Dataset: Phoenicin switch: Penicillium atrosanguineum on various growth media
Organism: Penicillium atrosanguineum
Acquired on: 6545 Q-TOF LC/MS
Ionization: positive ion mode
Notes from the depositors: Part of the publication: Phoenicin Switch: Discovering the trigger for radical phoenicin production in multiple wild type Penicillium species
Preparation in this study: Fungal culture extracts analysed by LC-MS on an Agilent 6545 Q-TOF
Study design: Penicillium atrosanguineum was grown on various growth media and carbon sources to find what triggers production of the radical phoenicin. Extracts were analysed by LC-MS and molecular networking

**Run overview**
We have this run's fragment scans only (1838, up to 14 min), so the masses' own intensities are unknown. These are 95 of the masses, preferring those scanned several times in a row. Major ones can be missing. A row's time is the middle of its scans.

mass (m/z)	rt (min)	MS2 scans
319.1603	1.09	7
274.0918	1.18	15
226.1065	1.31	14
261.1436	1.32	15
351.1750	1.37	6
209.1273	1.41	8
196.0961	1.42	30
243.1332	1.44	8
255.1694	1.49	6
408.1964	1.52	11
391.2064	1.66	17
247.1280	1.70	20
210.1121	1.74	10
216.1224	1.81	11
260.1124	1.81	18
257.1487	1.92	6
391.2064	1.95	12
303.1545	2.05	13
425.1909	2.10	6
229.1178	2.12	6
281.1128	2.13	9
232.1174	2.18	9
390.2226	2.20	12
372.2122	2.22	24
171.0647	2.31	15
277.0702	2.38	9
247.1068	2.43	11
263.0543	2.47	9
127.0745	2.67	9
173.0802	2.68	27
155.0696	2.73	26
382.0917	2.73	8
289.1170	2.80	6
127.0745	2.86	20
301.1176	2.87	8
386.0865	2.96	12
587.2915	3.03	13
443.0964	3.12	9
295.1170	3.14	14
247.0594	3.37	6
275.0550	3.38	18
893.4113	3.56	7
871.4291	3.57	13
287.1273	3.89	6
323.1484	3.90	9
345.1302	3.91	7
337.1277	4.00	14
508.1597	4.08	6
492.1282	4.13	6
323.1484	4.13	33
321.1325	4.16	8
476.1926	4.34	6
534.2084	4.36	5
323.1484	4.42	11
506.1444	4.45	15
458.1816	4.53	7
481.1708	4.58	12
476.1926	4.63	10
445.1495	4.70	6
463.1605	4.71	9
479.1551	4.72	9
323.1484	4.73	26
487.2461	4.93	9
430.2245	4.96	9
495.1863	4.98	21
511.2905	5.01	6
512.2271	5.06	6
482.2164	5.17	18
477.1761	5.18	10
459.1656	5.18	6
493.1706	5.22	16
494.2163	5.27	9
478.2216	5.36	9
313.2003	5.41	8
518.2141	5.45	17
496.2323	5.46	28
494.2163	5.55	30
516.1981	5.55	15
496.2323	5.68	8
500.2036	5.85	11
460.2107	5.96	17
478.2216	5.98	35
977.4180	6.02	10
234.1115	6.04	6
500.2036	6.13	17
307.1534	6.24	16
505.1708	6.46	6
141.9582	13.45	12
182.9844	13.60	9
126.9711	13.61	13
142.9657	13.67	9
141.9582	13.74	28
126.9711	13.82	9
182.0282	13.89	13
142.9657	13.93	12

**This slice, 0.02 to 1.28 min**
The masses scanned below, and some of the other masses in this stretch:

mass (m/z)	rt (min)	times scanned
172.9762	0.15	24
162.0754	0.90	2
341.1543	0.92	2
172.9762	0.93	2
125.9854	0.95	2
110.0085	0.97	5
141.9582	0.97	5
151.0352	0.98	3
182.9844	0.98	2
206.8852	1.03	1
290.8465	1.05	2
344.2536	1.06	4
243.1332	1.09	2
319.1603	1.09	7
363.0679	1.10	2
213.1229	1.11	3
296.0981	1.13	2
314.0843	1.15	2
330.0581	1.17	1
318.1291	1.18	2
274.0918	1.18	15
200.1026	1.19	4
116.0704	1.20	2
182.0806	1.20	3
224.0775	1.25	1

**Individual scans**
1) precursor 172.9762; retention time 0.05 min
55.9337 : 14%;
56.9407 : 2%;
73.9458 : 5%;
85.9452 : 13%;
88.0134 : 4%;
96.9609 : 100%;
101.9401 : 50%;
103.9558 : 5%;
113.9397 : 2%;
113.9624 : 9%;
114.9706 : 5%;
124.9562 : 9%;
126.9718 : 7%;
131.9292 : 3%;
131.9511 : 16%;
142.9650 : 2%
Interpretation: Likely inorganic or metal-containing ion.

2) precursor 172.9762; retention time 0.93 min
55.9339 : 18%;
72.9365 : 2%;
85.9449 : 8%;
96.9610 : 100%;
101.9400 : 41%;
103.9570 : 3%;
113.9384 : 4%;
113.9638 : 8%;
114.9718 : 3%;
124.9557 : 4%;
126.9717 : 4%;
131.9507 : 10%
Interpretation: Likely inorganic or metal-containing ion.

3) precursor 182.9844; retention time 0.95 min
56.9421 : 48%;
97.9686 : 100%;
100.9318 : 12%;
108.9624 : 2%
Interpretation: Reads as iron adduct ion (FeC5H7N2O2+).

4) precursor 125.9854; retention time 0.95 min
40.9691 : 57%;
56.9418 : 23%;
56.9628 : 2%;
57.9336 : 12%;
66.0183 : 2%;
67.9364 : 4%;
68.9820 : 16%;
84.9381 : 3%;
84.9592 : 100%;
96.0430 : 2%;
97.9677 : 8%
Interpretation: Likely inorganic or metal-containing ion. This scan alone may not settle the call.

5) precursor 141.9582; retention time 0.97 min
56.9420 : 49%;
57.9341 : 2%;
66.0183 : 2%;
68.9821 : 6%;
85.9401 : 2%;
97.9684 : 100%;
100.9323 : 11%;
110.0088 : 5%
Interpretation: Likely inorganic or metal-containing ion.

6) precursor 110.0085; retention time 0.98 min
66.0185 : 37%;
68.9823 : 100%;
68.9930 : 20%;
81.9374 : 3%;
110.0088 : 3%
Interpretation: Ion formula probably CH4NO5+. Much of the strong signal is not assigned to this ion.

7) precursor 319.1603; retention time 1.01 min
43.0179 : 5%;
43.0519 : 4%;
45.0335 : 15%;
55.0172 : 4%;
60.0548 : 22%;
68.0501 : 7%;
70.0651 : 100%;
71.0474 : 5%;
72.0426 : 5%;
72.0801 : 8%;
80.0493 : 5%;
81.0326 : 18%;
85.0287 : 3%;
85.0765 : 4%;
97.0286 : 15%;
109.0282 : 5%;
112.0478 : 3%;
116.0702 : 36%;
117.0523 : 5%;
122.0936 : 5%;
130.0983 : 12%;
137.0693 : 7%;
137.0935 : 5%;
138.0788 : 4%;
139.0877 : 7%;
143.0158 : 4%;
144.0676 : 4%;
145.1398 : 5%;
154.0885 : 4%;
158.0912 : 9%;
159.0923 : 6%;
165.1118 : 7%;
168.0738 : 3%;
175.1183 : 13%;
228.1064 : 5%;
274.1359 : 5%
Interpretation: Ion C12H23N4O6+, likely [M+H]+ of C12H22N4O6; structure open. This scan alone may not settle the call.
Peak formulas, by exact mass: 175.1183 C6H15N4O2+ | 165.1118 C7H17O4+ | 159.0923 C10H11N2+ | 158.0912 C6H12N3O2+ | 130.0983 C5H12N3O+ | 116.0702 C5H10NO2+ | 109.0282 C6H5O2+ | 97.0286 C5H5O2+ | 81.0326 C5H5O+ | 80.0493 C5H6N+ | 72.0801 C4H10N+ | 70.0651 C4H8N+ | 68.0501 C4H6N+ | 55.0172 C3H3O+ | 45.0335 C2H5O+ | 43.0179 C2H3O+
Chance of each structure for C12H22N4O6 [M+H]+: Imidazolone A, NC(CCCN=C1NC(=O)C(CC(O)C(O)CO)N1)C(=O)O (0.29) | NC1=NC(CC(O)C(O)CO)C(=O)N1CCCC(N)C(=O)O (0.09) | N=C1NC(=O)C(CC(O)C(O)CO)N1CCCC(N)C(=O)O (0.06) | CC1(O)NC(=NCCCC(N)C(=O)O)NC(C)(C(=O)O)C1O (0.03) | not listed (0.53)

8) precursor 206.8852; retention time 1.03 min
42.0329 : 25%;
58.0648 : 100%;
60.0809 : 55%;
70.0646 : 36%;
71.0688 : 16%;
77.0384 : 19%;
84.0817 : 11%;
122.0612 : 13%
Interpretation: No formula scored well. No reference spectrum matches.

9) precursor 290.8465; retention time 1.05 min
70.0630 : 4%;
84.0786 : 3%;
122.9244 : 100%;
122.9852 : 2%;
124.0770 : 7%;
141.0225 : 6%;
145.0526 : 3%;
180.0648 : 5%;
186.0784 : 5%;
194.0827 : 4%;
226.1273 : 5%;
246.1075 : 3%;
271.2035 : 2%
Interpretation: Likely inorganic or metal-containing ion. This scan alone may not settle the call.

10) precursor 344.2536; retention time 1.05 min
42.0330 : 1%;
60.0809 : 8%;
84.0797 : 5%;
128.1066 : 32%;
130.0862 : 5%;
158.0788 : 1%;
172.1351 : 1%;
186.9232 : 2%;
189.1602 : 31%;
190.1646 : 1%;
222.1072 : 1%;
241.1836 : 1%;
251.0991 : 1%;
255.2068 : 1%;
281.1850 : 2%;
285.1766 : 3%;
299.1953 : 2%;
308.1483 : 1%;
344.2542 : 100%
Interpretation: Ion formula probably C17H34N3O4+.
Peak formulas, by exact mass: 344.2542 precursor | 299.1953 C15H27N2O4+ | 281.1850 C15H25N2O3+ | 189.1602 C9H21N2O2+ | 130.0862 C6H12NO2+ | 128.1066 C7H14NO+ | 84.0797 C5H10N+ | 60.0809 C3H10N+ | 42.0330 C2H4N+

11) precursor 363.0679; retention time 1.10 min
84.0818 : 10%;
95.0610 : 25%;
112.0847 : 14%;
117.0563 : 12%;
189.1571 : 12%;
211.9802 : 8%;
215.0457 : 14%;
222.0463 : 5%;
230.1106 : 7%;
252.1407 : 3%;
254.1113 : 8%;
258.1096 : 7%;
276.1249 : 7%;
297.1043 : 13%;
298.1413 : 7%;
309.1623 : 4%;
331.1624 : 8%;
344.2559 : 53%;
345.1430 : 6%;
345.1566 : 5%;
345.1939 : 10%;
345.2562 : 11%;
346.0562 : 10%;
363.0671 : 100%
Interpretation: Fragments with one fitting formula: 95.0610 C5H7N2+, 84.0818 C5H10N+. No formula scored well. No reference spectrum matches.

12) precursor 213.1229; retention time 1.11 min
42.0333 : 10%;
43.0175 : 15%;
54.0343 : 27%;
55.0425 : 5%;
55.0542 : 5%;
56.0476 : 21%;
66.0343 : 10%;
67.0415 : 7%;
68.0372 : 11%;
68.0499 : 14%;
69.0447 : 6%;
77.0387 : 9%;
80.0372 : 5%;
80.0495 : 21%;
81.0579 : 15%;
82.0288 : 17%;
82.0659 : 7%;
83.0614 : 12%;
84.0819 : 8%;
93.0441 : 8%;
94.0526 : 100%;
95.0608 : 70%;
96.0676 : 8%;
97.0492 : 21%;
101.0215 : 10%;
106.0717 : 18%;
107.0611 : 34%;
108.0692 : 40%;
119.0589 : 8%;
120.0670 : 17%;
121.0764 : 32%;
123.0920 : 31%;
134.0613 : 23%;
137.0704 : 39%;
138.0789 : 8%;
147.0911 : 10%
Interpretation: Ion C10H17N2O3+, likely [M+H]+ of C10H16N2O3; structure open.
Peak formulas, by exact mass: 147.0911 C9H11N2+ | 137.0704 C7H9N2O+ | 123.0920 C7H11N2+ | 121.0764 C7H9N2+ | 108.0692 C6H8N2+• | 107.0611 C6H7N2+ | 95.0608 C5H7N2+ | 94.0526 C5H6N2+• | 93.0441 C5H5N2+ | 83.0614 C4H7N2+ | 82.0659 C5H8N+ | 82.0288 C4H4NO+ | 80.0495 C5H6N+ | 77.0387 C6H5+ | 69.0447 C3H5N2+ | 68.0499 C4H6N+ | 66.0343 C4H4N+ | 55.0542 C4H7+ | 54.0343 C3H4N+ | 43.0175 C2H3O+ | 42.0333 C2H4N+

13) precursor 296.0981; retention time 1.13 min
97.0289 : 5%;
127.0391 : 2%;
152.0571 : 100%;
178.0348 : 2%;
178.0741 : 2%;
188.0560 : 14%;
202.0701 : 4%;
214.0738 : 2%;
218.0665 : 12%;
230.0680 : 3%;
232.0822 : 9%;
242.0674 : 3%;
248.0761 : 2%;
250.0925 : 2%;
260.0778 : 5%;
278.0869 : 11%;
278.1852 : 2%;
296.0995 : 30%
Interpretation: Ion C11H14N5O5+, likely [M+H]+ of C11H13N5O5; structure open.
Peak formulas, by exact mass: 296.0995 precursor | 278.0869 C11H12N5O4+ | 260.0778 C11H10N5O3+ | 232.0822 C10H10N5O2+ | 218.0665 C9H8N5O2+ | 152.0571 C5H6N5O+ | 97.0289 C5H5O2+

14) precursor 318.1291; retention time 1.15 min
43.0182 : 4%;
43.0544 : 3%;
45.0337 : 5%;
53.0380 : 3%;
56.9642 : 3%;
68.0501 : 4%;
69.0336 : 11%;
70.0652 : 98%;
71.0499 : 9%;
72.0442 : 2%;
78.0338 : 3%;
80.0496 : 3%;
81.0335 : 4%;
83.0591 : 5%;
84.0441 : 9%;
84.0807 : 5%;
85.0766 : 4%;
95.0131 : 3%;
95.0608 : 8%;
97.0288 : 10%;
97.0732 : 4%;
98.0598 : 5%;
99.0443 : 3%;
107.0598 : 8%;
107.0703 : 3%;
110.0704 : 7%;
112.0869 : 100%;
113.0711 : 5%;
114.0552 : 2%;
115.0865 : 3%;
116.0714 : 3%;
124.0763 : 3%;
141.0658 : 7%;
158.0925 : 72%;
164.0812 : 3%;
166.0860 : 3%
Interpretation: Candidate ion formulas, none certain: C12H20N3O7+, score 0.71. If right, neutral C12H19N3O7, [M+H]+. Assuming C12H20N3O7+: assigned product ions: 158.0925 C6H12N3O2+, 141.0658 C6H9N2O2+, 113.0711 C5H9N2O+, 112.0869 C5H10N3+, 110.0704 C5H8N3+, 107.0598 C6H7N2+, 98.0598 C5H8NO+, 97.0288 C5H5O2+, 95.0608 C5H7N2+, 84.0807 C5H10N+, 84.0441 C4H6NO+, 81.0335 C5H5O+, 71.0499 C4H7O+, 70.0652 C4H8N+, 69.0336 C4H5O+, 68.0501 C4H6N+, 45.0337 C2H5O+, 43.0182 C2H3O+. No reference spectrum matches.

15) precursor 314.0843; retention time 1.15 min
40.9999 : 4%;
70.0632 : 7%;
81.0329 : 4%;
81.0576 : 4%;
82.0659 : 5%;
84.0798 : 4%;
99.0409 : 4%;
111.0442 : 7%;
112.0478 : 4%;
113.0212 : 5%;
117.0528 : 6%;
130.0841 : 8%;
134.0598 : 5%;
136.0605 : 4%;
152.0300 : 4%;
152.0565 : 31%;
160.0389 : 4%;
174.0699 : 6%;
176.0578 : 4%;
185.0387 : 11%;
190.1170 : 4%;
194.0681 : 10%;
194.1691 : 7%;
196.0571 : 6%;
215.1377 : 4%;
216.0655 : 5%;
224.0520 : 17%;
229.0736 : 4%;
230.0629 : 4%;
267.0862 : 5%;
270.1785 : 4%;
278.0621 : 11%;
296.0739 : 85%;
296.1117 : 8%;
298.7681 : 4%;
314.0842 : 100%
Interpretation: Losses from the precursor: H2O to 296.0739. Fragments with one fitting formula: 82.0659 C5H8N+. No formula scored well. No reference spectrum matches.

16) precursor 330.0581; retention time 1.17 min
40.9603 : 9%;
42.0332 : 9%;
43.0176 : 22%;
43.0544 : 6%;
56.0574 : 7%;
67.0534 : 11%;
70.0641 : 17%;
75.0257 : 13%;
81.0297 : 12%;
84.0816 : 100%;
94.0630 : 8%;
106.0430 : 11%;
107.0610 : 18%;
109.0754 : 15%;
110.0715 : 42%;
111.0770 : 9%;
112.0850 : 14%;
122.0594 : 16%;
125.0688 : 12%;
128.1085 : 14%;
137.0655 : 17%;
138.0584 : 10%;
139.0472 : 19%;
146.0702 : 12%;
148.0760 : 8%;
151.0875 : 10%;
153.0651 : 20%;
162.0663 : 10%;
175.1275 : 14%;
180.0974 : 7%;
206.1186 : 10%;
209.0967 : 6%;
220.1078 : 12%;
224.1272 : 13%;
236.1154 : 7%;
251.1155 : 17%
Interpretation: Fragments with one fitting formula: 109.0754 C6H9N2+, 84.0816 C5H10N+, 70.0641 C4H8N+, 43.0544 C3H7+, 43.0176 C2H3O+, 42.0332 C2H4N+. Candidate ion formulas, none certain: C10H13N5O6P+, score 0.20. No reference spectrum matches.

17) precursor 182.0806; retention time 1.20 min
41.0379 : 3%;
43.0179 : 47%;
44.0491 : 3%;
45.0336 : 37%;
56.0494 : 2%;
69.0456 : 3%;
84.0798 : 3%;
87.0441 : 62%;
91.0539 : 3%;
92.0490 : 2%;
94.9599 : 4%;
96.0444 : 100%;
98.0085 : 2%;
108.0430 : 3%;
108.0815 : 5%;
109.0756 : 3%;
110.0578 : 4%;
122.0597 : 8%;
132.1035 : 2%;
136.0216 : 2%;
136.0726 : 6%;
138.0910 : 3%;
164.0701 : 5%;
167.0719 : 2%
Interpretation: Ion C9H12NO3+, likely [M]+ of C9H12NO3; structure open.
Peak formulas, by exact mass: 164.0701 C9H10NO2+ | 122.0597 C7H8NO+ | 108.0815 C7H10N+ | 96.0444 C5H6NO+ | 87.0441 C4H7O2+ | 45.0336 C2H5O+ | 43.0179 C2H3O+
Chance of each structure for C9H12NO3 [M]+: O=C(O)CCC[n+]1cccc(O)c1 (in silico) (0.20) | not listed (0.80)

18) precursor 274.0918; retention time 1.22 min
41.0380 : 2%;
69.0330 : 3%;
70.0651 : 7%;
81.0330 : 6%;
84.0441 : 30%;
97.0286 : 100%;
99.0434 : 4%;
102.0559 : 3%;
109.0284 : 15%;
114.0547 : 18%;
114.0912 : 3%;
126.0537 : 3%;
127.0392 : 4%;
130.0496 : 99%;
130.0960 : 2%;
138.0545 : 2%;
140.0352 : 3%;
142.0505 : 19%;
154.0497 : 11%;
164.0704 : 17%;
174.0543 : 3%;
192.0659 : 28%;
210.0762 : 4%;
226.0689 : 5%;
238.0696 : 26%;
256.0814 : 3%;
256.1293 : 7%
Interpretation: Composition C11H16NO7+; not identified further.
Peak formulas, by exact mass: 238.0696 C11H12NO5+ | 210.0762 C10H12NO4+ | 192.0659 C10H10NO3+ | 164.0704 C9H10NO2+ | 154.0497 C7H8NO3+ | 142.0505 C6H8NO3+ | 130.0496 C5H8NO3+ | 127.0392 C6H7O3+ | 114.0547 C5H8NO2+ | 109.0284 C6H5O2+ | 97.0286 C5H5O2+ | 84.0441 C4H6NO+ | 81.0330 C5H5O+ | 70.0651 C4H8N+
Chance of each structure for C11H17NO8 [M+H-H2O]+: N-Fructosyl pyroglutamate, O=C(O)C1CCC(=O)N1CC1(O)OC(CO)C(O)C1O (0.12) | O=C(O)C1CCC(=O)N1CC1(O)OCC(O)C(O)C1O (0.07) | O=C(CN1C(=O)CCC1C(=O)O)C(O)C(O)C(O)CO (0.04) | not listed (0.77)

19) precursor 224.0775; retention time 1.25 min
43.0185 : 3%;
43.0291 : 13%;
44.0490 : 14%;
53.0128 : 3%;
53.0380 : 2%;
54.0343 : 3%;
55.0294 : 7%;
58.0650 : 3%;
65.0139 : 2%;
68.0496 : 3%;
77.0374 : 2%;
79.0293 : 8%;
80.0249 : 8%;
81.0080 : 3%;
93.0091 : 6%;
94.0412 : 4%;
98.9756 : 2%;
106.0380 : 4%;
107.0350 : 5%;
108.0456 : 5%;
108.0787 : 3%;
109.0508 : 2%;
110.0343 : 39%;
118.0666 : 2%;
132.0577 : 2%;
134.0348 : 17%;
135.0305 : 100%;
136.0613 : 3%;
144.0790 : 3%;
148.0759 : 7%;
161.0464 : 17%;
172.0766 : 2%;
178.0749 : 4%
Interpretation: C8H10N5O3+ fits the precursor's mass; [M+H]+ of C8H9N5O3. Structure not assigned.
Peak formulas, by exact mass: 161.0464 C7H5N4O+ | 135.0305 C5H3N4O+ | 134.0348 C6H4N3O+ | 110.0343 C4H4N3O+ | 107.0350 C4H3N4+ | 93.0091 C4HN2O+ | 80.0249 C3H2N3+ | 79.0293 C4H3N2+ | 55.0294 C2H3N2+ | 44.0490 C2H6N+

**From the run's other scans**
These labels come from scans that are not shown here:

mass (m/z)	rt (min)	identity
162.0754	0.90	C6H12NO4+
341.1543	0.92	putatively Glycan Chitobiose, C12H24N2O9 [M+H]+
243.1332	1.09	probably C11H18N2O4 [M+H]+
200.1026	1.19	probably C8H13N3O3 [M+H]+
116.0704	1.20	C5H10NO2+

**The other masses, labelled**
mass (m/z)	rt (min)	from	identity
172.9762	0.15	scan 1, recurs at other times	probably an inorganic or metal-containing ion (perhaps background, or a peak's tail)
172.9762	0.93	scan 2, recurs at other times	probably an inorganic or metal-containing ion (perhaps background, or a peak's tail)
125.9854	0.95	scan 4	probably an inorganic or metal-containing ion
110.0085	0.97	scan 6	tentatively CH4NO5+ (the spectrum may be mixed)
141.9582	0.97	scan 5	probably an inorganic or metal-containing ion
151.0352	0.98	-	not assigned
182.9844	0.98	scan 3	probably an iron adduct ion
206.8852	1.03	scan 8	not assigned
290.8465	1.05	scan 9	probably an inorganic or metal-containing ion
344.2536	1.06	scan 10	tentatively C17H34N3O4+
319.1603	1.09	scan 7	probably C12H22N4O6 [M+H]+
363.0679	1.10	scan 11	not assigned
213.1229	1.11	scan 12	probably C10H16N2O3 [M+H]+
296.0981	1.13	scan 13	probably C11H13N5O5 [M+H]+
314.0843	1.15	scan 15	not assigned
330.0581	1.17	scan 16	not assigned
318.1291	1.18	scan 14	not assigned
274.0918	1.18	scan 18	C11H16NO7+
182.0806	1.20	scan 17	probably C9H12NO3 [M]+
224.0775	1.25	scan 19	probably C8H9N5O3 [M+H]+